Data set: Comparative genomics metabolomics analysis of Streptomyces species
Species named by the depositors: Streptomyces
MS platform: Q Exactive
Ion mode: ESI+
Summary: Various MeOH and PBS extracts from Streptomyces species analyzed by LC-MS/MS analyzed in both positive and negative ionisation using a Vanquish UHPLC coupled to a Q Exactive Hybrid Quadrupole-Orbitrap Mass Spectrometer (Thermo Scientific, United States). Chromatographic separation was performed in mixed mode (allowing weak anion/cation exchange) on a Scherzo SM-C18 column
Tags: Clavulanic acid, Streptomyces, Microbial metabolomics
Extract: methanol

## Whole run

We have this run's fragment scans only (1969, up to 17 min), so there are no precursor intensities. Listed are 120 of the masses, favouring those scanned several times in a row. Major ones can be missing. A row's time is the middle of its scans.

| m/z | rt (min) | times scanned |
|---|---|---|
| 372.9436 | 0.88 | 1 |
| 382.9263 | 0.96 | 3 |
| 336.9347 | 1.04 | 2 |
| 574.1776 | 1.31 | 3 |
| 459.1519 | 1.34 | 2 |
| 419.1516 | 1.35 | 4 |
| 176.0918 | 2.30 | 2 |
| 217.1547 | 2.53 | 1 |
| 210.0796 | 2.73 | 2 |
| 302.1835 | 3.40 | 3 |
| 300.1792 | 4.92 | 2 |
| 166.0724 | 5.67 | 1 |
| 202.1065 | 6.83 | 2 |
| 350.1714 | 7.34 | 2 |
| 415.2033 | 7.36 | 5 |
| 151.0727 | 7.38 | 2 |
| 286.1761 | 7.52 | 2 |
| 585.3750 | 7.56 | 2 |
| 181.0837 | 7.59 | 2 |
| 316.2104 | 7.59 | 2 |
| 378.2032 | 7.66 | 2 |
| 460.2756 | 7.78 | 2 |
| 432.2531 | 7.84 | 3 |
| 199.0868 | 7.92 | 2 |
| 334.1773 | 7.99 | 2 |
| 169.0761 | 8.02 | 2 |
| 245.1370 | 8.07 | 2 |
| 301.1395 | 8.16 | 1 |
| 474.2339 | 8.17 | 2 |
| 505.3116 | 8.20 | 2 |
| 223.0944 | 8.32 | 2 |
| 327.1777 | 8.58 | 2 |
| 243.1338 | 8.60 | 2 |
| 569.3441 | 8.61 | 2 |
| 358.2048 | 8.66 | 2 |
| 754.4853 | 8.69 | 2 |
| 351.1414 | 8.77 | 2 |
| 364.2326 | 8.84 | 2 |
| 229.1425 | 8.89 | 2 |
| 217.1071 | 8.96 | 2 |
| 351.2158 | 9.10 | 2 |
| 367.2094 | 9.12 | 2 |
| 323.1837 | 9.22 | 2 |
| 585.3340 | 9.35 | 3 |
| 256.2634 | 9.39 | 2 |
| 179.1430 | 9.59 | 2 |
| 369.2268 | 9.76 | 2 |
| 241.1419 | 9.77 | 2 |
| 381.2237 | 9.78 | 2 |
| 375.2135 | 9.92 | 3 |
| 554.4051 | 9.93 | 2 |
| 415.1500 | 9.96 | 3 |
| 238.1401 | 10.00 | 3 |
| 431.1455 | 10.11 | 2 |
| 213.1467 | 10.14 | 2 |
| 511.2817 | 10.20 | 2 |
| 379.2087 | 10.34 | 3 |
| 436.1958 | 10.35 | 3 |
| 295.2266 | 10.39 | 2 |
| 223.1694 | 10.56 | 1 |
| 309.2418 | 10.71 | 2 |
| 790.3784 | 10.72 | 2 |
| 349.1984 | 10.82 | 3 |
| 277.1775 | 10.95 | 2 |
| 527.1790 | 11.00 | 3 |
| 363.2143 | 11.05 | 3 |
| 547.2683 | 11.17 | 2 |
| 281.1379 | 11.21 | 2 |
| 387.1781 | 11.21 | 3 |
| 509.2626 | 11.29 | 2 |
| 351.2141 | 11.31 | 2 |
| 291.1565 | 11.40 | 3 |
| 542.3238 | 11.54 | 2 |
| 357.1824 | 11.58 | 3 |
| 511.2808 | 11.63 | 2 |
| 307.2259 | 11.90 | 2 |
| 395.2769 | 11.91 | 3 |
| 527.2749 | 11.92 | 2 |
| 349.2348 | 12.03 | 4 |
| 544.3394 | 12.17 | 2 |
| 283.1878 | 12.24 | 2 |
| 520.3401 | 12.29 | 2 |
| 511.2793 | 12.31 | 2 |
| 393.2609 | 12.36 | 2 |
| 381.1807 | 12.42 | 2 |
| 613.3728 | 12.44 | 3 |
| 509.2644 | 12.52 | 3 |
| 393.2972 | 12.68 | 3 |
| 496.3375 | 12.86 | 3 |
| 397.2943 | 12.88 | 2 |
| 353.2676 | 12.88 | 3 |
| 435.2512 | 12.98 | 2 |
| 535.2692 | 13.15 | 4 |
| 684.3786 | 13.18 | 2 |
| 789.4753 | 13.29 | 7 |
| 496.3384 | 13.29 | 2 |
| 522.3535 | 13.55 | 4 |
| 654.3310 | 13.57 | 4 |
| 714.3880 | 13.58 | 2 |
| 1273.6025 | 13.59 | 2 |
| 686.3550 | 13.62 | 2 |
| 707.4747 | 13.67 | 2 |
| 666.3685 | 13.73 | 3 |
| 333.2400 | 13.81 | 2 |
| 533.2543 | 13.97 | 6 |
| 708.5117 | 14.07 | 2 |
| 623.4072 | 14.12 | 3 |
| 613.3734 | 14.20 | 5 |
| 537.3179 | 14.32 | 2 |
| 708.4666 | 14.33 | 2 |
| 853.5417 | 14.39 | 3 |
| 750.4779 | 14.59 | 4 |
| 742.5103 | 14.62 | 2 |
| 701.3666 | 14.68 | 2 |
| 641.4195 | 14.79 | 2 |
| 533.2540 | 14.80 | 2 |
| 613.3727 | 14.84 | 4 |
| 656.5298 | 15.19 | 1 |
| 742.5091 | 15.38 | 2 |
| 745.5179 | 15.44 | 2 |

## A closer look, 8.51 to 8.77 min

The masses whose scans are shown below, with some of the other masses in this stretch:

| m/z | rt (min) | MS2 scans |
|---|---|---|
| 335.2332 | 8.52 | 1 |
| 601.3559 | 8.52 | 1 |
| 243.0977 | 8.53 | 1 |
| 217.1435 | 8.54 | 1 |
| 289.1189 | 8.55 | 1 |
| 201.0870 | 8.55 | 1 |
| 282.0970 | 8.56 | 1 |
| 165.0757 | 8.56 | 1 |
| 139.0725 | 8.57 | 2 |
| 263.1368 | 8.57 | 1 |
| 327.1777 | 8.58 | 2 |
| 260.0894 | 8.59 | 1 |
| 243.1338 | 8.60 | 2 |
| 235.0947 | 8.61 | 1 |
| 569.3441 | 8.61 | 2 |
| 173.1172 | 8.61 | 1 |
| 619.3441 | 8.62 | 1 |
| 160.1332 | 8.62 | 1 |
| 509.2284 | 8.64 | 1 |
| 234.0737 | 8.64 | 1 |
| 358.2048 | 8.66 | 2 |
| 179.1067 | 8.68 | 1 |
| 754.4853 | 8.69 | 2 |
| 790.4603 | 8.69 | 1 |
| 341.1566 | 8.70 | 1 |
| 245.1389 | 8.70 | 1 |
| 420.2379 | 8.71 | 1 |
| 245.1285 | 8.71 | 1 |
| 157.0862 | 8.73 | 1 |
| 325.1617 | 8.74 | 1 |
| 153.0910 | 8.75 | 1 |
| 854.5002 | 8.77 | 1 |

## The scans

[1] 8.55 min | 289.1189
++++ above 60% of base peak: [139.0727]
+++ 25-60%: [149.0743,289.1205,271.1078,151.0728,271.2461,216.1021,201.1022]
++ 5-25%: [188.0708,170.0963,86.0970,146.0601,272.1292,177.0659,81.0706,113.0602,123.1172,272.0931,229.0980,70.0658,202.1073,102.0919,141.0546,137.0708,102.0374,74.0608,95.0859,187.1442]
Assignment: Tentative composition C15H17N2O4+. This scan alone may not settle the call.

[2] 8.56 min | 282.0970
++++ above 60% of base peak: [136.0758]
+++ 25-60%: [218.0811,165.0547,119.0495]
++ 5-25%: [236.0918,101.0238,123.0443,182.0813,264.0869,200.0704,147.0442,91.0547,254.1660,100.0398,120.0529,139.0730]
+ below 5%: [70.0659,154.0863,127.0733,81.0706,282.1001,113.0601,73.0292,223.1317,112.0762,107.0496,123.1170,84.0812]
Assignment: [M+H]+ of C13H15NO6, probably O=C(O)CCC(=O)NC(Cc1ccc(O)cc1)C(=O)O. (p = 0.73). Class: Carboxylic acids and derivatives.
Peak formulas, by exact mass:
- 70.0659 = C4H8N+
- 73.0292 = C3H5O2+
- 81.0706 = C6H9+
- 91.0547 = C7H7+ benzyl/tropylium
- 100.0398 = C4H6NO2+
- 101.0238 = C4H5O3+
- 113.0601 = C6H9O2+
- 119.0495 = C8H7O+
- 123.0443 = C7H7O2+
- 136.0758 = C8H10NO+ tyrosine immonium
- 147.0442 = C9H7O2+
- 154.0863 = C8H12NO2+
- 165.0547 = C9H9O3+
- 182.0813 = C9H12NO3+
- 200.0704 = C12H10NO2+
- 218.0811 = C12H12NO3+
- 236.0918 = C12H14NO4+
- 264.0869 = C13H14NO5+
- 282.1001 = C13H16NO6+ (precursor)
Structure candidates for C13H15NO6 [M+H]+, most likely first:
- 0.73 O=C(O)CCC(=O)NC(Cc1ccc(O)cc1)C(=O)O
- 0.27 something else

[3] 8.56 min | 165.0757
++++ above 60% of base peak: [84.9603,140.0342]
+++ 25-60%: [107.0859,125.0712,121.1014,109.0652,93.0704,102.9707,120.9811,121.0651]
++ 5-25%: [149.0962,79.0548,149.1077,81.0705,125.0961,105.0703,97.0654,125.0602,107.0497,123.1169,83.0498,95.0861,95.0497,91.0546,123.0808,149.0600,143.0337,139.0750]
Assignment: The ion is C6H13O5+. This scan alone may not settle the call. Much of the strong signal is not assigned to this ion.

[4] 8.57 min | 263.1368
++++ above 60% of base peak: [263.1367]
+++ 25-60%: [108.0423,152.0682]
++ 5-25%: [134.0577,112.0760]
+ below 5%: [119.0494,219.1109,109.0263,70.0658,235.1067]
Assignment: Tentative composition C12H20N2NaO3+. (p = 0.70).
Peak formulas, by exact mass:
- 108.0423 = C4H7NNaO+
- 109.0263 = C4H6NaO2+
- 112.0760 = C6H10NO+
- 119.0494 = C8H7O+
- 134.0577 = C6H9NNaO+
- 152.0682 = C6H11NNaO2+
- 219.1109 = C10H16N2NaO2+
- 263.1367 = C12H20N2NaO3+ (precursor)
Structure candidates for C12H20N2O3 [M+Na]+, most likely first:
- 0.28 1-[1-[1-(2-oxopyrrolidin-1-yl)ethoxy]ethyl]pyrrolidin-2-one, CC(OC(C)N1CCCC1=O)N1CCCC1=O
- 0.07 C=C(C)C(=O)NC(C)OC(C)NC(=O)C(=C)C
- 0.65 something else

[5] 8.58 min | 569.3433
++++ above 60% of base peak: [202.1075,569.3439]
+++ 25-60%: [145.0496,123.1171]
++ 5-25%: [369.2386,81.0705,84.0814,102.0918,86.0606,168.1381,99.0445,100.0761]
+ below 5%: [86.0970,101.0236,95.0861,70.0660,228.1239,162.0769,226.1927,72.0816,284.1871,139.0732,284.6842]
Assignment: Tentative formulas, best first: C29H49N2O9+, score 0.60. Assuming C29H49N2O9+: assigned product ions: 369.2386 C19H33N2O5+, 202.1075 C9H16NO4+, 168.1381 C10H18NO+, 145.0496 C6H9O4+, 123.1171 C9H15+, 102.0918 C5H12NO+, 101.0236 C4H5O3+, 100.0761 C5H10NO+, 99.0445 C5H7O2+, 95.0861 C7H11+, 86.0970 C5H12N+, 86.0606 C4H8NO+, 84.0814 C5H10N+, 81.0705 C6H9+. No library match.

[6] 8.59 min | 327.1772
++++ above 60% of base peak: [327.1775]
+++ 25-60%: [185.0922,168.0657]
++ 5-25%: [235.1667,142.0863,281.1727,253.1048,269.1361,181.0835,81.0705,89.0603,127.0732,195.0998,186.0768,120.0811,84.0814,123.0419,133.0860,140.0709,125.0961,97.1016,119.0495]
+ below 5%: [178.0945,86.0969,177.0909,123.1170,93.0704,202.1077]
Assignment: Precursor loses CH2O2 to 281.1727. By mass alone: 142.0863 C7H12NO2+, 133.0860 C6H13O3+, 125.0961 C8H13O+, 123.1170 C9H15+, 120.0811 C8H10N+, 97.1016 C7H13+, 93.0704 C7H9+, 89.0603 C4H9O2+, 86.0969 C5H12N+, 84.0814 C5H10N+, 81.0705 C6H9+. No confident formula. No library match.

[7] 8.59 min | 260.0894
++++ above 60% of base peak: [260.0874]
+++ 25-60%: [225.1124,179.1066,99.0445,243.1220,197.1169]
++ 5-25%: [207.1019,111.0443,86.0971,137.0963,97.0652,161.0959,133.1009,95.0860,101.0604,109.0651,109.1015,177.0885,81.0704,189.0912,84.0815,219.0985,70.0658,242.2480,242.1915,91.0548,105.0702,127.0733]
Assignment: By mass alone: 137.0963 C9H13O+, 111.0443 C6H7O2+, 109.1015 C8H13+, 109.0651 C7H9O+, 105.0702 C8H9+, 101.0604 C5H9O2+, 99.0445 C5H7O2+, 97.0652 C6H9O+, 95.0860 C7H11+, 91.0548 C7H7+, 86.0971 C5H12N+, 81.0704 C6H9+. No confident formula. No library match.

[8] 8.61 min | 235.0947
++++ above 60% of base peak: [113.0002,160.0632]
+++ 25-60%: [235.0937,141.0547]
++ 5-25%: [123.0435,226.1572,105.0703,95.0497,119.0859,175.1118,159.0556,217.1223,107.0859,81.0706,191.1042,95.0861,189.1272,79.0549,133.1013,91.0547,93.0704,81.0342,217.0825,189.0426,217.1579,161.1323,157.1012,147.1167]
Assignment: Tentative composition C11H16NaO4+. This ion alone may not settle the call. (p = 0.66).
Peak formulas, by exact mass:
- 79.0549 = C6H7+
- 81.0342 = C5H5O+
- 81.0706 = C6H9+
- 91.0547 = C7H7+
- 93.0704 = C7H9+
- 95.0497 = C6H7O+
- 95.0861 = C7H11+
- 105.0703 = C8H9+
- 107.0859 = C8H11+
- 119.0859 = C9H11+
- 123.0435 = C7H7O2+
- 133.1013 = C10H13+
- 141.0547 = C7H9O3+
- 191.1042 = C10H16NaO2+
- 235.0937 = C11H16NaO4+ (precursor)

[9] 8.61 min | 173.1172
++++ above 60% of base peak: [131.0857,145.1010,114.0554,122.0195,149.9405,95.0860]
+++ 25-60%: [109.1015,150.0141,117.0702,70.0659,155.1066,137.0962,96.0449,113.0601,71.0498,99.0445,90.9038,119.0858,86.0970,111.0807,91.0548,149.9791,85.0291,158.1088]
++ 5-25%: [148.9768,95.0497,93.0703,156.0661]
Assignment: Precursor loses H2O to 155.1066, 2 H2O to 137.0962, 3 H2O to 119.0858, CH2O2 + H2O to 109.1015. By mass alone: 155.1066 C9H15O2+, 114.0554 C5H8NO2+, 113.0601 C6H9O2+, 111.0807 C7H11O+, 109.1015 C8H13+, 99.0445 C5H7O2+, 95.0860 C7H11+, 85.0291 C4H5O2+. No confident formula. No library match.

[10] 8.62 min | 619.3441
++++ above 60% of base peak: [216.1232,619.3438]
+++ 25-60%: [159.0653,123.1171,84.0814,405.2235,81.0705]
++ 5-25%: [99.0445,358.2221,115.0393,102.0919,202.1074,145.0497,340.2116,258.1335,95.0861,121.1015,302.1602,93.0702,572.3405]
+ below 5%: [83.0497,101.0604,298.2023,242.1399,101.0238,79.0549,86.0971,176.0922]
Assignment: Tentative composition C30H47N6O8+. The call may need more than this one scan. (p = 0.64).
Peak formulas, by exact mass:
- 81.0705 = C6H9+
- 83.0497 = C5H7O+
- 84.0814 = C5H10N+
- 93.0702 = C7H9+
- 95.0861 = C7H11+
- 99.0445 = C5H7O2+
- 101.0604 = C5H9O2+
- 102.0919 = C5H12NO+
- 115.0393 = C5H7O3+
- 121.1015 = C9H13+
- 123.1171 = C9H15+
- 145.0497 = C6H9O4+
- 159.0653 = C7H11O4+
- 202.1074 = C9H16NO4+
- 216.1232 = C10H18NO4+
- 258.1335 = C12H20NO5+
- 302.1602 = C14H24NO6+
- 405.2235 = C18H33N2O8+
- 619.3438 = C30H47N6O8+ (precursor)

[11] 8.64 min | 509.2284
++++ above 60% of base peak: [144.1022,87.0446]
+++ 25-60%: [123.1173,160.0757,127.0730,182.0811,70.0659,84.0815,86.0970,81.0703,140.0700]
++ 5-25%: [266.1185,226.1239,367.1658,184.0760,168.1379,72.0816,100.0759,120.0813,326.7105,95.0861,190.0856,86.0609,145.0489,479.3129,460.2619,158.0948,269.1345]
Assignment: By mass alone: 160.0757 C10H10NO+, 144.1022 C7H14NO2+, 123.1173 C9H15+, 120.0813 C8H10N+, 100.0759 C5H10NO+, 95.0861 C7H11+, 87.0446 C4H7O2+, 86.0970 C5H12N+, 84.0815 C5H10N+, 81.0703 C6H9+. No confident formula. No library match.

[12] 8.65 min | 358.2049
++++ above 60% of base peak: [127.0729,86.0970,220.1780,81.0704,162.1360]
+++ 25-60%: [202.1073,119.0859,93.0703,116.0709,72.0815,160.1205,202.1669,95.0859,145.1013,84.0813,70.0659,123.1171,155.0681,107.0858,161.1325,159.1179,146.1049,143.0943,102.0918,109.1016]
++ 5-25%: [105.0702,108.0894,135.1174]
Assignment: By mass alone: 161.1325 C12H17+, 145.1013 C11H13+, 135.1174 C10H15+, 123.1171 C9H15+, 119.0859 C9H11+, 116.0709 C5H10NO2+, 109.1016 C8H13+, 107.0858 C8H11+, 105.0702 C8H9+, 102.0918 C5H12NO+, 95.0859 C7H11+, 93.0703 C7H9+, 86.0970 C5H12N+, 84.0813 C5H10N+, 81.0704 C6H9+. No confident formula. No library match.

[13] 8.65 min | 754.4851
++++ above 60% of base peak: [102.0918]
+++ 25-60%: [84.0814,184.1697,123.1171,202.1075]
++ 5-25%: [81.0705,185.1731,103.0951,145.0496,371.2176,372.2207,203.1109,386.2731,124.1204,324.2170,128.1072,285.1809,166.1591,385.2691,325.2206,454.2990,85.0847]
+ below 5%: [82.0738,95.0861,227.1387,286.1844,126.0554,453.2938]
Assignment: By mass alone: 166.1591 C11H20N+, 145.0496 C6H9O4+, 128.1072 C7H14NO+, 123.1171 C9H15+, 102.0918 C5H12NO+, 84.0814 C5H10N+, 81.0705 C6H9+. Tentative formulas, best first: C39H68N3O11+, score 0.11. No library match.

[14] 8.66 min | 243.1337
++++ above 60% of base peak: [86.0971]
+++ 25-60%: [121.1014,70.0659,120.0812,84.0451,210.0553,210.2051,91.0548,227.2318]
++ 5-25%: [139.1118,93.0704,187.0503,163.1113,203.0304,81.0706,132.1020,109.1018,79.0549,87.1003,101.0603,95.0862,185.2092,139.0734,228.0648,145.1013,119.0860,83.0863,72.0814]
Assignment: Tentative composition C11H19N2O4+. (p = 0.59).
Peak formulas, by exact mass:
- 70.0659 = C4H8N+
- 72.0814 = C4H10N+
- 79.0549 = C6H7+
- 81.0706 = C6H9+
- 83.0863 = C6H11+
- 84.0451 = C4H6NO+
- 86.0971 = C5H12N+
- 91.0548 = C7H7+
- 93.0704 = C7H9+
- 95.0862 = C7H11+
- 101.0603 = C5H9O2+
- 109.1018 = C8H13+
- 119.0860 = C9H11+
- 120.0812 = C8H10N+
- 121.1014 = C9H13+
- 132.1020 = C6H14NO2+
- 139.1118 = C9H15O+

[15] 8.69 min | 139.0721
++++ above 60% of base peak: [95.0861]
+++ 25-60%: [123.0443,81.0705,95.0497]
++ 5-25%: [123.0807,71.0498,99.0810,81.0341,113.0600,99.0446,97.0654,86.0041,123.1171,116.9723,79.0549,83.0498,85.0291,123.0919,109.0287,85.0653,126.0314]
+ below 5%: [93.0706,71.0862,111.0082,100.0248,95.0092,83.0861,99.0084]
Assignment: By mass alone: 99.0810 C6H11O+, 85.0653 C5H9O+. No confident formula. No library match.

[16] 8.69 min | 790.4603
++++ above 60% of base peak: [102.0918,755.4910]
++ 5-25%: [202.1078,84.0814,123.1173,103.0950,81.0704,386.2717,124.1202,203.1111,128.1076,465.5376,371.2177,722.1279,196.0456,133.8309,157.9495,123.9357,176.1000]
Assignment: By mass alone: 128.1076 C7H14NO+, 123.1173 C9H15+, 102.0918 C5H12NO+, 84.0814 C5H10N+, 81.0704 C6H9+. No confident formula. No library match.

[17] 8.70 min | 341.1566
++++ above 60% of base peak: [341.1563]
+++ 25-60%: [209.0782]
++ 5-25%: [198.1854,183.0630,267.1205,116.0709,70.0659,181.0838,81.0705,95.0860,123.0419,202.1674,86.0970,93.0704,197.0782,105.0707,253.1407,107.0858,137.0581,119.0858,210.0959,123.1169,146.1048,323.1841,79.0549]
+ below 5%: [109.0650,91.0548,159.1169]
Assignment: By mass alone: 159.1169 C12H15+, 123.1169 C9H15+, 119.0858 C9H11+, 116.0709 C5H10NO2+, 109.0650 C7H9O+, 107.0858 C8H11+, 95.0860 C7H11+, 93.0704 C7H9+, 91.0548 C7H7+, 86.0970 C5H12N+, 81.0705 C6H9+, 79.0549 C6H7+. No confident formula. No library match.

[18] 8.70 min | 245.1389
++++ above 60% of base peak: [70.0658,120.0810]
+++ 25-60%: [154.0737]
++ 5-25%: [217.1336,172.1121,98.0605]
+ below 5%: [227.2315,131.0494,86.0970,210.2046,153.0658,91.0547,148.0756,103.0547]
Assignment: By mass alone: 172.1121 C12H14N+, 120.0810 C8H10N+, 98.0605 C5H8NO+. No confident formula. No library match.

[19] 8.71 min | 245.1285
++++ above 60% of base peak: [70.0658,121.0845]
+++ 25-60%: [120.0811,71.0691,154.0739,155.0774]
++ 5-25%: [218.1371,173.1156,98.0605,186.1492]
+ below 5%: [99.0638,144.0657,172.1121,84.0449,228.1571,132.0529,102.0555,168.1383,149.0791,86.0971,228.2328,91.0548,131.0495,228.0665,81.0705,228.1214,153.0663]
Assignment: [M+H]+ of C14H16N2O2; probably cyclo(L-Phe-D-Pro), O=C1NC(Cc2ccccc2)C(=O)N2CCCC12 or a near isomer. (p = 0.87). Class: Carboxylic acids and derivatives.
Peak formulas, by exact mass:
- 70.0658 = C4H8N+
- 98.0605 = C5H8NO+
- 120.0811 = C8H10N+
- 154.0739 = C7H10N2O2+•
- 172.1121 = C12H14N+

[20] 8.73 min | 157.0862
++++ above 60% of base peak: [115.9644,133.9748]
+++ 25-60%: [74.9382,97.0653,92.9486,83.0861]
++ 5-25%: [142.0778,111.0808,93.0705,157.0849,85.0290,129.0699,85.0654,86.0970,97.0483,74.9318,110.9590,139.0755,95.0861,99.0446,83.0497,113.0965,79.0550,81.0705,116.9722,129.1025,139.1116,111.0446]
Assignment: Precursor loses CH2O2 to 111.0808, C2H4O2 to 97.0653, CH2O2 + H2O to 93.0705, C2H2O3 to 83.0861. By mass alone: 113.0965 C7H13O+, 111.0808 C7H11O+, 111.0446 C6H7O2+, 99.0446 C5H7O2+, 97.0653 C6H9O+, 95.0861 C7H11+, 93.0705 C7H9+, 85.0654 C5H9O+, 85.0290 C4H5O2+, 83.0861 C6H11+, 83.0497 C5H7O+, 81.0705 C6H9+. No confident formula. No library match.

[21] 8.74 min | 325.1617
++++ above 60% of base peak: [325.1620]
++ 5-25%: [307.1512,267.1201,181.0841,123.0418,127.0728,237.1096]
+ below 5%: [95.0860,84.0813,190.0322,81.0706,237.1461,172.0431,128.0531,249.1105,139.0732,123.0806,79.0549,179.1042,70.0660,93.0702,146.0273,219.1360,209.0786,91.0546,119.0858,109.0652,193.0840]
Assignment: Precursor loses H2O to 307.1512, C6H10O4 to 179.1042. By mass alone: 123.0806 C8H11O+, 119.0858 C9H11+, 109.0652 C7H9O+, 95.0860 C7H11+, 93.0702 C7H9+, 91.0546 C7H7+, 84.0813 C5H10N+, 79.0549 C6H7+. No confident formula. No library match.

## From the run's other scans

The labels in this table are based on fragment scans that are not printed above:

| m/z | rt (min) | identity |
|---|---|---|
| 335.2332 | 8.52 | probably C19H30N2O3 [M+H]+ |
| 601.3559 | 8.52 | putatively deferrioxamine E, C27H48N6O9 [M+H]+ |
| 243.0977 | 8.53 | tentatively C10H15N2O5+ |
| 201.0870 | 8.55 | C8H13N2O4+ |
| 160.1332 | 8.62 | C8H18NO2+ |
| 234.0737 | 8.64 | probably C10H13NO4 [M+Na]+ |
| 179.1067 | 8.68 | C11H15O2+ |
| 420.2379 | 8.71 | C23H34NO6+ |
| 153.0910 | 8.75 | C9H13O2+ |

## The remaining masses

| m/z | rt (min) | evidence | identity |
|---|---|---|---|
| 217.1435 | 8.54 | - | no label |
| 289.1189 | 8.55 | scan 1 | tentatively C15H17N2O4+ |
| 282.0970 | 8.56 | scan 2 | likely O=C(O)CCC(=O)NC(Cc1ccc(O)cc1)C(=O)O, C13H15NO6 [M+H]+ |
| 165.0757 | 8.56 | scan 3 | probably C6H13O5+ (the spectrum may be mixed) |
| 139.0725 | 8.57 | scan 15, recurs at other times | no label (perhaps background, or a peak's tail) |
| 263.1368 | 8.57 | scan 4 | tentatively C12H20N2NaO3+ |
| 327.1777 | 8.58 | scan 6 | no label |
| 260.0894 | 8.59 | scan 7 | no label |
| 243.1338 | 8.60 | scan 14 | tentatively C11H19N2O4+ |
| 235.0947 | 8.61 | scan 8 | tentatively C11H16NaO4+ |
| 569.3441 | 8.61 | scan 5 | no label |
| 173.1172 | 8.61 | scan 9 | no label |
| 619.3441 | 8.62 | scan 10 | tentatively C30H47N6O8+ |
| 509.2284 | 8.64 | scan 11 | no label |
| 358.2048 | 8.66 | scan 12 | no label |
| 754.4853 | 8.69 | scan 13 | no label |
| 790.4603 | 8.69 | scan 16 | no label |
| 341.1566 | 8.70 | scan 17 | no label |
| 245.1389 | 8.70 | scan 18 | no label |
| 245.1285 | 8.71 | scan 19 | likely cyclo(L-Phe-D-Pro) or an isomer, C14H16N2O2 [M+H]+ |
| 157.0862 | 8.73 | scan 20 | no label |
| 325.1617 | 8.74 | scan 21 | no label |
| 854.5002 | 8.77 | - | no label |